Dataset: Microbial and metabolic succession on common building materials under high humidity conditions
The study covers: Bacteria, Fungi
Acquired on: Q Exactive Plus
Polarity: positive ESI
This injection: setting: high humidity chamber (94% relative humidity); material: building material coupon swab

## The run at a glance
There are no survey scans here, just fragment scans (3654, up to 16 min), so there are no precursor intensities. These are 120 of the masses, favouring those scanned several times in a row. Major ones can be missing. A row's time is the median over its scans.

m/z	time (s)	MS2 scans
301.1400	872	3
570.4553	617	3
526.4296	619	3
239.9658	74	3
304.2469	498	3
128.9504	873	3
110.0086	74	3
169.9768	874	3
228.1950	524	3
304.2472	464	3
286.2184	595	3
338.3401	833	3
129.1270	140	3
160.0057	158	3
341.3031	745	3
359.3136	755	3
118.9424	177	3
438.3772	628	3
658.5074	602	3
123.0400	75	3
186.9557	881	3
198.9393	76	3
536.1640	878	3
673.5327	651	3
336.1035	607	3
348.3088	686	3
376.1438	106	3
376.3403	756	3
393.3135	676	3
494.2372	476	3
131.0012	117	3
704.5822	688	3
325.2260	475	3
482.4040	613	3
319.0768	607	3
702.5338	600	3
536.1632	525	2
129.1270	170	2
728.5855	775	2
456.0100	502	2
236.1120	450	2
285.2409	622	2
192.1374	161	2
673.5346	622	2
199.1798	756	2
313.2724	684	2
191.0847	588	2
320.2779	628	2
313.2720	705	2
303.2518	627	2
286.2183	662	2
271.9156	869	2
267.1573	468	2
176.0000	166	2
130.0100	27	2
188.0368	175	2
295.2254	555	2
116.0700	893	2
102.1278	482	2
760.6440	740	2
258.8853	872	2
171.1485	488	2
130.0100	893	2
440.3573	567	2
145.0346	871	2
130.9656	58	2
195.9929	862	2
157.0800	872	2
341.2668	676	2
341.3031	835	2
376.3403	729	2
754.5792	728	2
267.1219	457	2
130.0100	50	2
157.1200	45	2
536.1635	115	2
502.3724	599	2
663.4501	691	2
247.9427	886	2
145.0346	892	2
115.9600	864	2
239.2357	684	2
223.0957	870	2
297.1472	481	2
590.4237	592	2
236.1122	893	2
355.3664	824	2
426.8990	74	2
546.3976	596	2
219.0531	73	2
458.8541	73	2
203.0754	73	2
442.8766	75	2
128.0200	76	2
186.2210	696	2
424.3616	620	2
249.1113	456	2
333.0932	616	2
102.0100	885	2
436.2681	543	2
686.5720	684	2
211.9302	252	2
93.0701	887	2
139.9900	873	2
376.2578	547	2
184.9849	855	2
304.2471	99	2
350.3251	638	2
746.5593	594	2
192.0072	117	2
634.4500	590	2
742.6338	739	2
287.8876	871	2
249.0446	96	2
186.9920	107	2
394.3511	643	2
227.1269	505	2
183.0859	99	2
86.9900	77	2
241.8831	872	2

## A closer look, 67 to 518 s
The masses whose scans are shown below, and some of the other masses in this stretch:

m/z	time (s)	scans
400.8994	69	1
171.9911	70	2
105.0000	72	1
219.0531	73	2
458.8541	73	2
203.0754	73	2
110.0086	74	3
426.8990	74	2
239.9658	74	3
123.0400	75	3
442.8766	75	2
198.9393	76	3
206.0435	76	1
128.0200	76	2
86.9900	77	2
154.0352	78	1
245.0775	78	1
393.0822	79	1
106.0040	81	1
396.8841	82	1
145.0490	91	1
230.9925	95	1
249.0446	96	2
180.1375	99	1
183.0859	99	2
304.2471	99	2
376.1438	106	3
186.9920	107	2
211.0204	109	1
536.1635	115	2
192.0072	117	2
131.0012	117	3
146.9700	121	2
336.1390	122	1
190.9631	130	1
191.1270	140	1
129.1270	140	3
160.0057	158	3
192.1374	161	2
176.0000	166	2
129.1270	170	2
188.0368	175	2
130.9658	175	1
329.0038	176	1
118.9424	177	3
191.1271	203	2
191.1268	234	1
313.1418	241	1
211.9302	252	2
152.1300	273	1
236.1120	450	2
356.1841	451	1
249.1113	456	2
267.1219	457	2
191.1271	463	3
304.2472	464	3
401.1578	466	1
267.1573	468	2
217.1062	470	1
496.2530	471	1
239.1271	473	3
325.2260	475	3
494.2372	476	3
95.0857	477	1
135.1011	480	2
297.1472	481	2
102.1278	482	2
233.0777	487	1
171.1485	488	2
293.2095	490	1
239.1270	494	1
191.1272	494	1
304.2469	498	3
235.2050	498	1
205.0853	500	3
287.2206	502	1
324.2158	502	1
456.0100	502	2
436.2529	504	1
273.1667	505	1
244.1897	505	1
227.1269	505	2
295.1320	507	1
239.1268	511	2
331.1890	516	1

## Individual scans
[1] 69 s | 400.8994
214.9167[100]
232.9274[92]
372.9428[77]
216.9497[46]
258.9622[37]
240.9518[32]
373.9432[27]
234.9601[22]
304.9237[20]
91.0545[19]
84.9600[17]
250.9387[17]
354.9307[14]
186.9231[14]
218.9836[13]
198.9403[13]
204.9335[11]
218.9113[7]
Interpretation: Reads as inorganic or metal-containing ion.

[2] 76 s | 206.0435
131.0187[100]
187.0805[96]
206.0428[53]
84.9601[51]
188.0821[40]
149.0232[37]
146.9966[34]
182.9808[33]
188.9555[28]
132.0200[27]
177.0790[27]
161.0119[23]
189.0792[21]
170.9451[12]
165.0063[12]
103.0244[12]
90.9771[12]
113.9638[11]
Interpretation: Formula: undetermined. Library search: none.

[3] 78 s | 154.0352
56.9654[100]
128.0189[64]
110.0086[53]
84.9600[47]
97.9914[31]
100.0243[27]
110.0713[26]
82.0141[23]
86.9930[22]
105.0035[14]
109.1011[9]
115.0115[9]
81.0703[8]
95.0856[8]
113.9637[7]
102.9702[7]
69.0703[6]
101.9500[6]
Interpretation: Formula: undetermined. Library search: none.

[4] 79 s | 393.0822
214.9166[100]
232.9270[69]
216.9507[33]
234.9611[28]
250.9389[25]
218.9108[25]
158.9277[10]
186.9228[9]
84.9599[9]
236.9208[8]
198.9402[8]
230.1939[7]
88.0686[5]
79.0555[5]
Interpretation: Reads as inorganic or metal-containing ion.

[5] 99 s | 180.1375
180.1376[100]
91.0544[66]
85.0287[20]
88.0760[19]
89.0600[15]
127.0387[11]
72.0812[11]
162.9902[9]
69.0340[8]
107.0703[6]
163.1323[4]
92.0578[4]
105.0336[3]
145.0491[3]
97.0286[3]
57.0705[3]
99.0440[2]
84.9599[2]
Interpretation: Ion formula C11H18NO+; adduct and structure open. Likely class: Benzene and substituted derivatives.
Peak assignments:
- 69.0340 C4H5O+
- 72.0812 C4H10N+
- 88.0760 C4H10NO+ loss of C7H8
- 91.0544 C7H7+ loss of C4H11NO
- 180.1376 C11H18NO+ (precursor)

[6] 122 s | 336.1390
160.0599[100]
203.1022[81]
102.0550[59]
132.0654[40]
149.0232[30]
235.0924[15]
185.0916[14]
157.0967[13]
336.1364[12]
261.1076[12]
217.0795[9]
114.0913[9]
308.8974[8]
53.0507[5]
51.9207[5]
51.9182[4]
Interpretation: Ion formula C12H22N3O8+; adduct and structure open.
Peak assignments:
- 102.0550 C4H8NO2+
- 114.0913 C6H12NO+
- 132.0654 C5H10NO3+
- 149.0232 C8H5O3+
- 157.0967 C7H13N2O2+
- 160.0599 C6H10NO4+
- 185.0916 C8H13N2O3+
- 203.1022 C8H15N2O4+
- 235.0924 C8H15N2O6+
- 261.1076 C10H17N2O6+ loss of C2H5NO2
- 336.1364 C12H22N3O8+ (precursor)

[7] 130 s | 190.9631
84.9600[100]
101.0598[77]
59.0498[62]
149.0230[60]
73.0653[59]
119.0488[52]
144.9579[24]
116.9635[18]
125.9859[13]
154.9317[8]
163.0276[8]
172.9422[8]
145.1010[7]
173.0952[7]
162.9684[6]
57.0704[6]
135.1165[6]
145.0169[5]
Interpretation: Neutral losses: CH2O2 to 144.9579, C2H2O3 to 116.9635. Formula: undetermined. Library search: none.

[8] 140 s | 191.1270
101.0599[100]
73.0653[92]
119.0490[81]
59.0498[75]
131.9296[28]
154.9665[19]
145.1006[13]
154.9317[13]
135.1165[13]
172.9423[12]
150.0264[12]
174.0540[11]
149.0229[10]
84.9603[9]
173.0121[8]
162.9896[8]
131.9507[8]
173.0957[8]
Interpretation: Likely formula C9H18O4 ([M+H]+, ion C9H19O4+).
Peak assignments:
- 59.0498 C3H7O+
- 73.0653 C4H9O+
- 101.0599 C5H9O2+ loss of C4H10O2

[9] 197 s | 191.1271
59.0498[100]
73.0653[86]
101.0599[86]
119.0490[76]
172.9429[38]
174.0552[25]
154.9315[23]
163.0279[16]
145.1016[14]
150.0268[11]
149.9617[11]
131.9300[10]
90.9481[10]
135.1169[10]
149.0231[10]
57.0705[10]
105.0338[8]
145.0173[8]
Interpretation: Likely formula C9H18O4 ([M+H]+, ion C9H19O4+).
Peak assignments:
- 57.0705 C4H9+
- 59.0498 C3H7O+
- 73.0653 C4H9O+
- 101.0599 C5H9O2+ loss of C4H10O2

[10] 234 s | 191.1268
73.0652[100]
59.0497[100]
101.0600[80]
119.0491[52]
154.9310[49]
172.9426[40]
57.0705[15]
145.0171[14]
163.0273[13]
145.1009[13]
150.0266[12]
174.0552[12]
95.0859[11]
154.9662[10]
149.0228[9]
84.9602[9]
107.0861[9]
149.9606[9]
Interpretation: Likely formula C9H18O4 ([M+H]+, ion C9H19O4+).
Peak assignments:
- 57.0705 C4H9+
- 59.0497 C3H7O+
- 73.0652 C4H9O+
- 95.0859 C7H11+
- 101.0600 C5H9O2+ loss of C4H10O2
- 107.0861 C8H11+

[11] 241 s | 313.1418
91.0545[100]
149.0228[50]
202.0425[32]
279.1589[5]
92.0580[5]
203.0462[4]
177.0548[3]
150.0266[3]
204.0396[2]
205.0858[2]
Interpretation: [M+H]+ of C19H20O4; probably Benzyl butyl phthalate, CCCCOC(=O)c1ccccc1C(=O)OCc1ccccc1 or a near isomer. Likely class: Benzene and substituted derivatives.
Peak assignments:
- 91.0545 C7H7+
- 149.0228 C8H5O3+

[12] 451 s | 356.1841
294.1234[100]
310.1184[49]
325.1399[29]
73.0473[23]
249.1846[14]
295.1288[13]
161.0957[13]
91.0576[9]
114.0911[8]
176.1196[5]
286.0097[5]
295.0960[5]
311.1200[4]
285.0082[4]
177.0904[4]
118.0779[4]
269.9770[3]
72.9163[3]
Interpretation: Ion formula C21H26NO4+; adduct and structure open. Likely class: Aporphines.
Peak assignments:
- 114.0911 C6H12NO+
- 161.0957 C11H13O+
- 294.1234 C19H18O3+•
- 310.1184 C19H18O4+•

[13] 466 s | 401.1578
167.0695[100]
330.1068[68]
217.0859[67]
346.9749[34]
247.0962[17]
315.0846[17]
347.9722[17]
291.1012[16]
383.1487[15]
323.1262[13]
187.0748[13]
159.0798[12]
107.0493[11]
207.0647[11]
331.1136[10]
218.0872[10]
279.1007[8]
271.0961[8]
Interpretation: Ion formula C22H25O7+; adduct and structure open. Likely class: Furanoid lignans.
Peak assignments:
- 107.0493 C7H7O+
- 159.0798 C11H11O+
- 167.0695 C9H11O3+
- 187.0748 C12H11O2+
- 207.0647 C11H11O4+
- 217.0859 C13H13O3+
- 247.0962 C14H15O4+
- 271.0961 C16H15O4+
- 279.1007 C18H15O3+
- 291.1012 C19H15O3+
- 315.0846 C17H15O6+ loss of C5H10O
- 323.1262 C20H19O4+ loss of C2H6O3
- 383.1487 C22H23O6+ loss of H2O

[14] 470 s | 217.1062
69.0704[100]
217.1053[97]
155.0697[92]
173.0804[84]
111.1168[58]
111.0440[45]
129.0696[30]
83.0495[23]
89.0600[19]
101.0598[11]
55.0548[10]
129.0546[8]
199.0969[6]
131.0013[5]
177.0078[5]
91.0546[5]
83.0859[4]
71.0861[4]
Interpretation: C9H14N4NaO+ fits the precursor's mass; [M+Na]+ of C9H14N4O. Structure not assigned.
Peak assignments:
- 55.0548 C4H7+
- 69.0704 C5H9+
- 71.0861 C5H11+
- 83.0495 C5H7O+
- 83.0859 C6H11+
- 91.0546 C7H7+
- 173.0804 C7H10N4Na+ loss of C2H4O
- 217.1053 C9H14N4NaO+ (precursor)

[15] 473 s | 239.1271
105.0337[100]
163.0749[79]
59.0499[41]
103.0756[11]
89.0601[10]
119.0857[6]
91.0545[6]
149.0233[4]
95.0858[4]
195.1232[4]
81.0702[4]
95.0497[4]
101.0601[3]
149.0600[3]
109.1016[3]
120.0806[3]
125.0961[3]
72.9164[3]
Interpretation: Likely formula C13H18O4 ([M+H]+, ion C13H19O4+).
Possible structures for C13H18O4 [M+H]+ (probability):
- 2-[2-(2-methoxyethoxy)ethoxy]-1-phenylethanone, COCCOCCOCC(=O)c1ccccc1: 0.14
- 1-(2-hydroxypropoxy)propan-2-yl benzoate, CC(O)COCC(C)OC(=O)c1ccccc1: 0.09
- other: 0.77
Peak assignments:
- 59.0499 C3H7O+
- 89.0601 C4H9O2+
- 91.0545 C7H7+
- 95.0858 C7H11+
- 103.0756 C5H11O2+
- 105.0337 C7H5O+
- 119.0857 C9H11+
- 163.0749 C10H11O2+ loss of C3H8O2

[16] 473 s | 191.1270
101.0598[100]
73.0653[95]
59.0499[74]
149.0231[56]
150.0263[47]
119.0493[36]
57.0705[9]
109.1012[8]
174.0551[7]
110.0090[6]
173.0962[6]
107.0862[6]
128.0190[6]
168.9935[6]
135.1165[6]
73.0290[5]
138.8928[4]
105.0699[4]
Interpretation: Likely formula C9H18O4 ([M+H]+, ion C9H19O4+).
Possible structures for C9H18O4 [M+H]+ (probability):
- 1-(1-methoxypropan-2-yloxy)propan-2-yl acetate, COCC(C)OCC(C)OC(C)=O: 0.07
- 3-hydroxybutyl 3-hydroxypentanoate, CCC(O)CC(=O)OCCC(C)O: 0.04
- other: 0.89
Peak assignments:
- 57.0705 C4H9+
- 59.0499 C3H7O+
- 73.0290 C3H5O2+
- 73.0653 C4H9O+
- 101.0598 C5H9O2+ loss of C4H10O2
- 105.0699 C8H9+
- 107.0862 C8H11+
- 109.1012 C8H13+

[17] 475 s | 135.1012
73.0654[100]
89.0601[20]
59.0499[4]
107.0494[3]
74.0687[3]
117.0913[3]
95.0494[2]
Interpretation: Ion formula C6H15O3+; adduct and structure open. Likely class: Organooxygen compounds.
Peak assignments:
- 73.0654 C4H9O+ loss of C2H6O2
- 89.0601 C4H9O2+ loss of C2H6O

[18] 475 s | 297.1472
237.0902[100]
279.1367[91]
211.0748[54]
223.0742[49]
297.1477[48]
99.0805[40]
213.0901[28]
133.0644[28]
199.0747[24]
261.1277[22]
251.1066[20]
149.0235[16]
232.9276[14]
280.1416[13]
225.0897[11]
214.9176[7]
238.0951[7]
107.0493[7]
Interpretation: Ion formula C19H21O3+; adduct and structure open.
Peak assignments:
- 99.0805 C6H11O+
- 107.0493 C7H7O+
- 133.0644 C9H9O+
- 149.0235 C8H5O3+
- 199.0747 C13H11O2+ loss of C6H10O
- 211.0748 C14H11O2+ loss of C5H10O
- 213.0901 C14H13O2+ loss of C5H8O
- 223.0742 C15H11O2+ loss of C4H10O
- 237.0902 C16H13O2+ loss of C3H8O
- 251.1066 C17H15O2+ loss of C2H6O
- 261.1277 C19H17O+ loss of 2 H2O
- 279.1367 C19H19O2+ loss of H2O
- 297.1477 C19H21O3+ (precursor)

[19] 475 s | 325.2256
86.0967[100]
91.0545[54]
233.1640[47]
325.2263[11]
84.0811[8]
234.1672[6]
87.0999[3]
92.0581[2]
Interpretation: [M]+ of Denatonium (C21H29N2O); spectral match. CC[N+](CC)(CC(=O)Nc1c(C)cccc1C)Cc1ccccc1. (Organic acids and derivatives > Carboxylic acids and derivatives).
Peak assignments:
- 84.0811 C5H10N+
- 86.0967 C5H12N+
- 91.0545 C7H7+ benzyl/tropylium
- 233.1640 C14H21N2O+ loss of C7H8
- 325.2263 C21H29N2O+ (precursor)

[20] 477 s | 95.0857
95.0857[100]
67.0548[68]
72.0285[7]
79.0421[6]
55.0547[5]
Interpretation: Ion formula C7H11+; adduct and structure open.
Peak assignments:
- 55.0547 C4H7+ loss of C3H4
- 67.0548 C5H7+ loss of C2H4
- 95.0857 C7H11+ (precursor)

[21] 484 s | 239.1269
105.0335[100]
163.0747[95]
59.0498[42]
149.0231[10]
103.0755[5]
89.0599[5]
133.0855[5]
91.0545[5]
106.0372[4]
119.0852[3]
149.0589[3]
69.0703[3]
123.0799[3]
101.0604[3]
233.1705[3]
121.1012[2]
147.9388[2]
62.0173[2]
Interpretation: Likely formula C13H18O4 ([M+H]+, ion C13H19O4+).
Possible structures for C13H18O4 [M+H]+ (probability):
- 2-[2-(2-methoxyethoxy)ethoxy]-1-phenylethanone, COCCOCCOCC(=O)c1ccccc1: 0.14
- 1-(2-hydroxypropoxy)propan-2-yl benzoate, CC(O)COCC(C)OC(=O)c1ccccc1: 0.09
- other: 0.77
Peak assignments:
- 59.0498 C3H7O+
- 89.0599 C4H9O2+
- 91.0545 C7H7+
- 103.0755 C5H11O2+
- 105.0335 C7H5O+
- 133.0855 C6H13O3+
- 163.0747 C10H11O2+ loss of C3H8O2

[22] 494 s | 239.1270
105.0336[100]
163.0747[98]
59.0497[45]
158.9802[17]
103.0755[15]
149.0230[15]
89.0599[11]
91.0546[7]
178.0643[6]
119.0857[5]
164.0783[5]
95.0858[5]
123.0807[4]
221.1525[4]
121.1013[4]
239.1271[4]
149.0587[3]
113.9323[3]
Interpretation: Likely formula C13H18O4 ([M+H]+, ion C13H19O4+).
Possible structures for C13H18O4 [M+H]+ (probability):
- 2-[2-(2-methoxyethoxy)ethoxy]-1-phenylethanone, COCCOCCOCC(=O)c1ccccc1: 0.14
- 1-(2-hydroxypropoxy)propan-2-yl benzoate, CC(O)COCC(C)OC(=O)c1ccccc1: 0.09
- other: 0.77
Peak assignments:
- 59.0497 C3H7O+
- 89.0599 C4H9O2+
- 91.0546 C7H7+
- 95.0858 C7H11+
- 103.0755 C5H11O2+
- 105.0336 C7H5O+
- 119.0857 C9H11+
- 121.1013 C9H13+
- 123.0807 C8H11O+
- 163.0747 C10H11O2+ loss of C3H8O2
- 239.1271 C13H19O4+ (precursor)

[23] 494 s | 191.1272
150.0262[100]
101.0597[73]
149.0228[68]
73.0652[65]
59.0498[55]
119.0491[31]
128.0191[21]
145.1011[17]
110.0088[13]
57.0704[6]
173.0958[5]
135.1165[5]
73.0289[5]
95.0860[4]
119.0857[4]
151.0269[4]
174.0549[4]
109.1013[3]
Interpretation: Likely formula C9H18O4 ([M+H]+, ion C9H19O4+). Some main peaks are unassigned, so the spectrum may be mixed.

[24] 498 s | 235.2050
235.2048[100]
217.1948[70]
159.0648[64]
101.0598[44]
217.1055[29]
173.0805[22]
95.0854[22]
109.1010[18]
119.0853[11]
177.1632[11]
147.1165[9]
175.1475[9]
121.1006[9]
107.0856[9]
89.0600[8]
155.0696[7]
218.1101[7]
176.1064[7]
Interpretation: Tentative composition C16H27O+.

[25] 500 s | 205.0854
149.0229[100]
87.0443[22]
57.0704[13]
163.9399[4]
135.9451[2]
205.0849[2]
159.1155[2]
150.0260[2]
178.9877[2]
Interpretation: Ion formula C12H13O3+; adduct and structure open. May be an in-source fragment.
Peak assignments:
- 57.0704 C4H9+
- 87.0443 C4H7O2+
- 149.0229 C8H5O3+ loss of C4H8
- 205.0849 C12H13O3+ (precursor)

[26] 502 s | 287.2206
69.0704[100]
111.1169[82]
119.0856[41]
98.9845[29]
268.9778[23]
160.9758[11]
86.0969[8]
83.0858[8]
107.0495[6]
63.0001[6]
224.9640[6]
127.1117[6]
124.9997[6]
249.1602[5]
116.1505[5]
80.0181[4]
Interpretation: C16H30O4, seen as [M+H]+; assigned to 2,2,4-Trimethyl-1,3-pentadienol diisobutyrate, CC(C)C(=O)OCC(C)(C)C(OC(=O)C(C)C)C(C)C. Likely class: Carboxylic acids and derivatives.
Possible structures for C16H30O4 [M+H]+ (probability):
- 2,2,4-Trimethyl-1,3-pentadienol diisobutyrate, CC(C)C(=O)OCC(C)(C)C(OC(=O)C(C)C)C(C)C: 0.92
- other: 0.08
Peak assignments:
- 69.0704 C5H9+
- 83.0858 C6H11+
- 107.0495 C7H7O+
- 111.1169 C8H15+
- 119.0856 C9H11+
- 127.1117 C8H15O+

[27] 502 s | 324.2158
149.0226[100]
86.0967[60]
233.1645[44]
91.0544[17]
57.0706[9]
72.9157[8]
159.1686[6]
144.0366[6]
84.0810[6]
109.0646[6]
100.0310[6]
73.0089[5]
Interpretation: Ion formula C18H30NO4+; adduct and structure open.
Peak assignments:
- 57.0706 C4H9+
- 91.0544 C7H7+
- 109.0646 C7H9O+
- 149.0226 C8H5O3+

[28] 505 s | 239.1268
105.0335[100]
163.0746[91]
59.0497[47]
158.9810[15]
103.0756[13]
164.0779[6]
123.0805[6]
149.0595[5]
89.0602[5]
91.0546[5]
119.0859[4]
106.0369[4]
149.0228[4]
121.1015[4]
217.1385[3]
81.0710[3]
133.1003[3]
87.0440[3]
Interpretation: Likely formula C13H18O4 ([M+H]+, ion C13H19O4+).
Possible structures for C13H18O4 [M+H]+ (probability):
- 2-[2-(2-methoxyethoxy)ethoxy]-1-phenylethanone, COCCOCCOCC(=O)c1ccccc1: 0.14
- 1-(2-hydroxypropoxy)propan-2-yl benzoate, CC(O)COCC(C)OC(=O)c1ccccc1: 0.09
- other: 0.77
Peak assignments:
- 59.0497 C3H7O+
- 89.0602 C4H9O2+
- 91.0546 C7H7+
- 103.0756 C5H11O2+
- 105.0335 C7H5O+
- 119.0859 C9H11+
- 123.0805 C8H11O+
- 149.0595 C9H9O2+ loss of C4H10O2
- 163.0746 C10H11O2+ loss of C3H8O2

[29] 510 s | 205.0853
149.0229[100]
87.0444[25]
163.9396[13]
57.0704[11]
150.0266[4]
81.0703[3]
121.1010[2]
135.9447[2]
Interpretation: Ion formula C12H13O3+; adduct and structure open.
Peak assignments:
- 57.0704 C4H9+
- 87.0444 C4H7O2+
- 149.0229 C8H5O3+ loss of C4H8

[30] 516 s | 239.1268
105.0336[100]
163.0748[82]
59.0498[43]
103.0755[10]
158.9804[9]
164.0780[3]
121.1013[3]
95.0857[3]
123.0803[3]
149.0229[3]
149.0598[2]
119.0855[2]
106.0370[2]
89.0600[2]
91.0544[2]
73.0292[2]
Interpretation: Likely formula C13H18O4 ([M+H]+, ion C13H19O4+).
Possible structures for C13H18O4 [M+H]+ (probability):
- 2-[2-(2-methoxyethoxy)ethoxy]-1-phenylethanone, COCCOCCOCC(=O)c1ccccc1: 0.14
- 1-(2-hydroxypropoxy)propan-2-yl benzoate, CC(O)COCC(C)OC(=O)c1ccccc1: 0.09
- other: 0.77
Peak assignments:
- 59.0498 C3H7O+
- 103.0755 C5H11O2+
- 105.0336 C7H5O+
- 163.0748 C10H11O2+ loss of C3H8O2

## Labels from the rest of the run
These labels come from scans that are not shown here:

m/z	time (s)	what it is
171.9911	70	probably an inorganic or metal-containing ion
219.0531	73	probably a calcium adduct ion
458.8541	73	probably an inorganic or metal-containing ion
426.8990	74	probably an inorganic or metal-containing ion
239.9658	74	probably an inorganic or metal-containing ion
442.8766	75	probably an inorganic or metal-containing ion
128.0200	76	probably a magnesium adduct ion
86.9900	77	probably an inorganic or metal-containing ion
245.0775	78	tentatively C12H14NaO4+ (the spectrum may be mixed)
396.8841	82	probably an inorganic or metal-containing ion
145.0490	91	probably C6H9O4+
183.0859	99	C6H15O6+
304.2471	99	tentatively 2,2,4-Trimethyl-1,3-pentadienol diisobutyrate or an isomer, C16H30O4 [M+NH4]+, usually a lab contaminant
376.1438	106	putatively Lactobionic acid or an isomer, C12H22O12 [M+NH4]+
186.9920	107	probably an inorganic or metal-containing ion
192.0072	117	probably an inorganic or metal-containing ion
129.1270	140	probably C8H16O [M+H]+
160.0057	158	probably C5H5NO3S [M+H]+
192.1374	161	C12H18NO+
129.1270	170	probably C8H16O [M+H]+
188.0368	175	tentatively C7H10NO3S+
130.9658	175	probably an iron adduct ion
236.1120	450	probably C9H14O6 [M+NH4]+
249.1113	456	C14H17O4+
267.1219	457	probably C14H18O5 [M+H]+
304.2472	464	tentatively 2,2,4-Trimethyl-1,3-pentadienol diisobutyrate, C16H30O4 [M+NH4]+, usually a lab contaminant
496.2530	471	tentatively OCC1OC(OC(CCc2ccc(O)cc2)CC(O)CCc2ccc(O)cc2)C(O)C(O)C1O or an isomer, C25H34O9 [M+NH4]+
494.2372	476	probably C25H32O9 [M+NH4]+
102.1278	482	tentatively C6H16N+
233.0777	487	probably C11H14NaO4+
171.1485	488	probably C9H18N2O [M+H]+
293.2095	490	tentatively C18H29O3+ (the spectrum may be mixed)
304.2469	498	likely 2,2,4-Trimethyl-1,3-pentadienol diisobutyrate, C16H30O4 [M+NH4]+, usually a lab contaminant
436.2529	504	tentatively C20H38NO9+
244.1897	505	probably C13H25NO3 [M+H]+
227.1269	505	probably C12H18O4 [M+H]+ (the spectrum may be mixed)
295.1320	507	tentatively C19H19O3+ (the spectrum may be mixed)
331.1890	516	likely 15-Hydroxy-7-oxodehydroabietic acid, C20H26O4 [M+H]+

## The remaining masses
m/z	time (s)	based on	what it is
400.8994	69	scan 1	probably an inorganic or metal-containing ion
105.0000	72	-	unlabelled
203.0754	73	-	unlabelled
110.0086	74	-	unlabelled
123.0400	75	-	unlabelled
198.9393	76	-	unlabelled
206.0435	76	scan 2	unlabelled
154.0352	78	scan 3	unlabelled
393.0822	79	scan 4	probably an inorganic or metal-containing ion
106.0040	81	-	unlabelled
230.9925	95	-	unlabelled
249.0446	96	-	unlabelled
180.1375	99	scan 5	C11H18NO+
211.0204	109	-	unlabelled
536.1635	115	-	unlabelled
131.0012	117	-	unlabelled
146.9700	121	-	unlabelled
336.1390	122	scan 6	C12H22N3O8+
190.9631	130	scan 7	unlabelled
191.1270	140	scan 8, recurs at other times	probably C9H18O4 [M+H]+ (perhaps background, or a peak's tail)
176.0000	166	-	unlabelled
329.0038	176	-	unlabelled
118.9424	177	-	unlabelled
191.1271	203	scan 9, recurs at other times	probably C9H18O4 [M+H]+ (perhaps background, or a peak's tail)
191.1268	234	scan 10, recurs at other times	probably C9H18O4 [M+H]+ (perhaps background, or a peak's tail)
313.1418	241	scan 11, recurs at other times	likely Benzyl butyl phthalate or an isomer, C19H20O4 [M+H]+, usually a lab contaminant (perhaps background, or a peak's tail)
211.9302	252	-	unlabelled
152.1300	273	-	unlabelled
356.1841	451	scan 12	C21H26NO4+
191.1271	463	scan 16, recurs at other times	probably C9H18O4 [M+H]+ (perhaps background, or a peak's tail)
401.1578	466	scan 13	C22H25O7+
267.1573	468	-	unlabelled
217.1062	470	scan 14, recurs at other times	probably C9H14N4O [M+Na]+ (perhaps background, or a peak's tail)
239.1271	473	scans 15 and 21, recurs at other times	probably C13H18O4 [M+H]+ (perhaps background, or a peak's tail)
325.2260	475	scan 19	putatively Denatonium, C21H29N2O [M]+, usually a lab contaminant
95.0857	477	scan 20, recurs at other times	C7H11+ (perhaps background, or a peak's tail)
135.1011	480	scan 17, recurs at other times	C6H15O3+ (perhaps background, or a peak's tail)
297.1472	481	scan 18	C19H21O3+
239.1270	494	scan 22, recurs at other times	probably C13H18O4 [M+H]+ (perhaps background, or a peak's tail)
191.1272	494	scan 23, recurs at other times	probably C9H18O4 [M+H]+ (the spectrum may be mixed) (perhaps background, or a peak's tail)
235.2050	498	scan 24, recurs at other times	tentatively C16H27O+ (perhaps background, or a peak's tail)
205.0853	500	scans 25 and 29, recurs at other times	C12H13O3+ (perhaps background, or a peak's tail)
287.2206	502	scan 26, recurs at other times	2,2,4-Trimethyl-1,3-pentadienol diisobutyrate, C16H30O4 [M+H]+, usually a lab contaminant (perhaps background, or a peak's tail)
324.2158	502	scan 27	C18H30NO4+
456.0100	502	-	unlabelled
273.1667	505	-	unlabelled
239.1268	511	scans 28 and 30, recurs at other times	probably C13H18O4 [M+H]+ (perhaps background, or a peak's tail)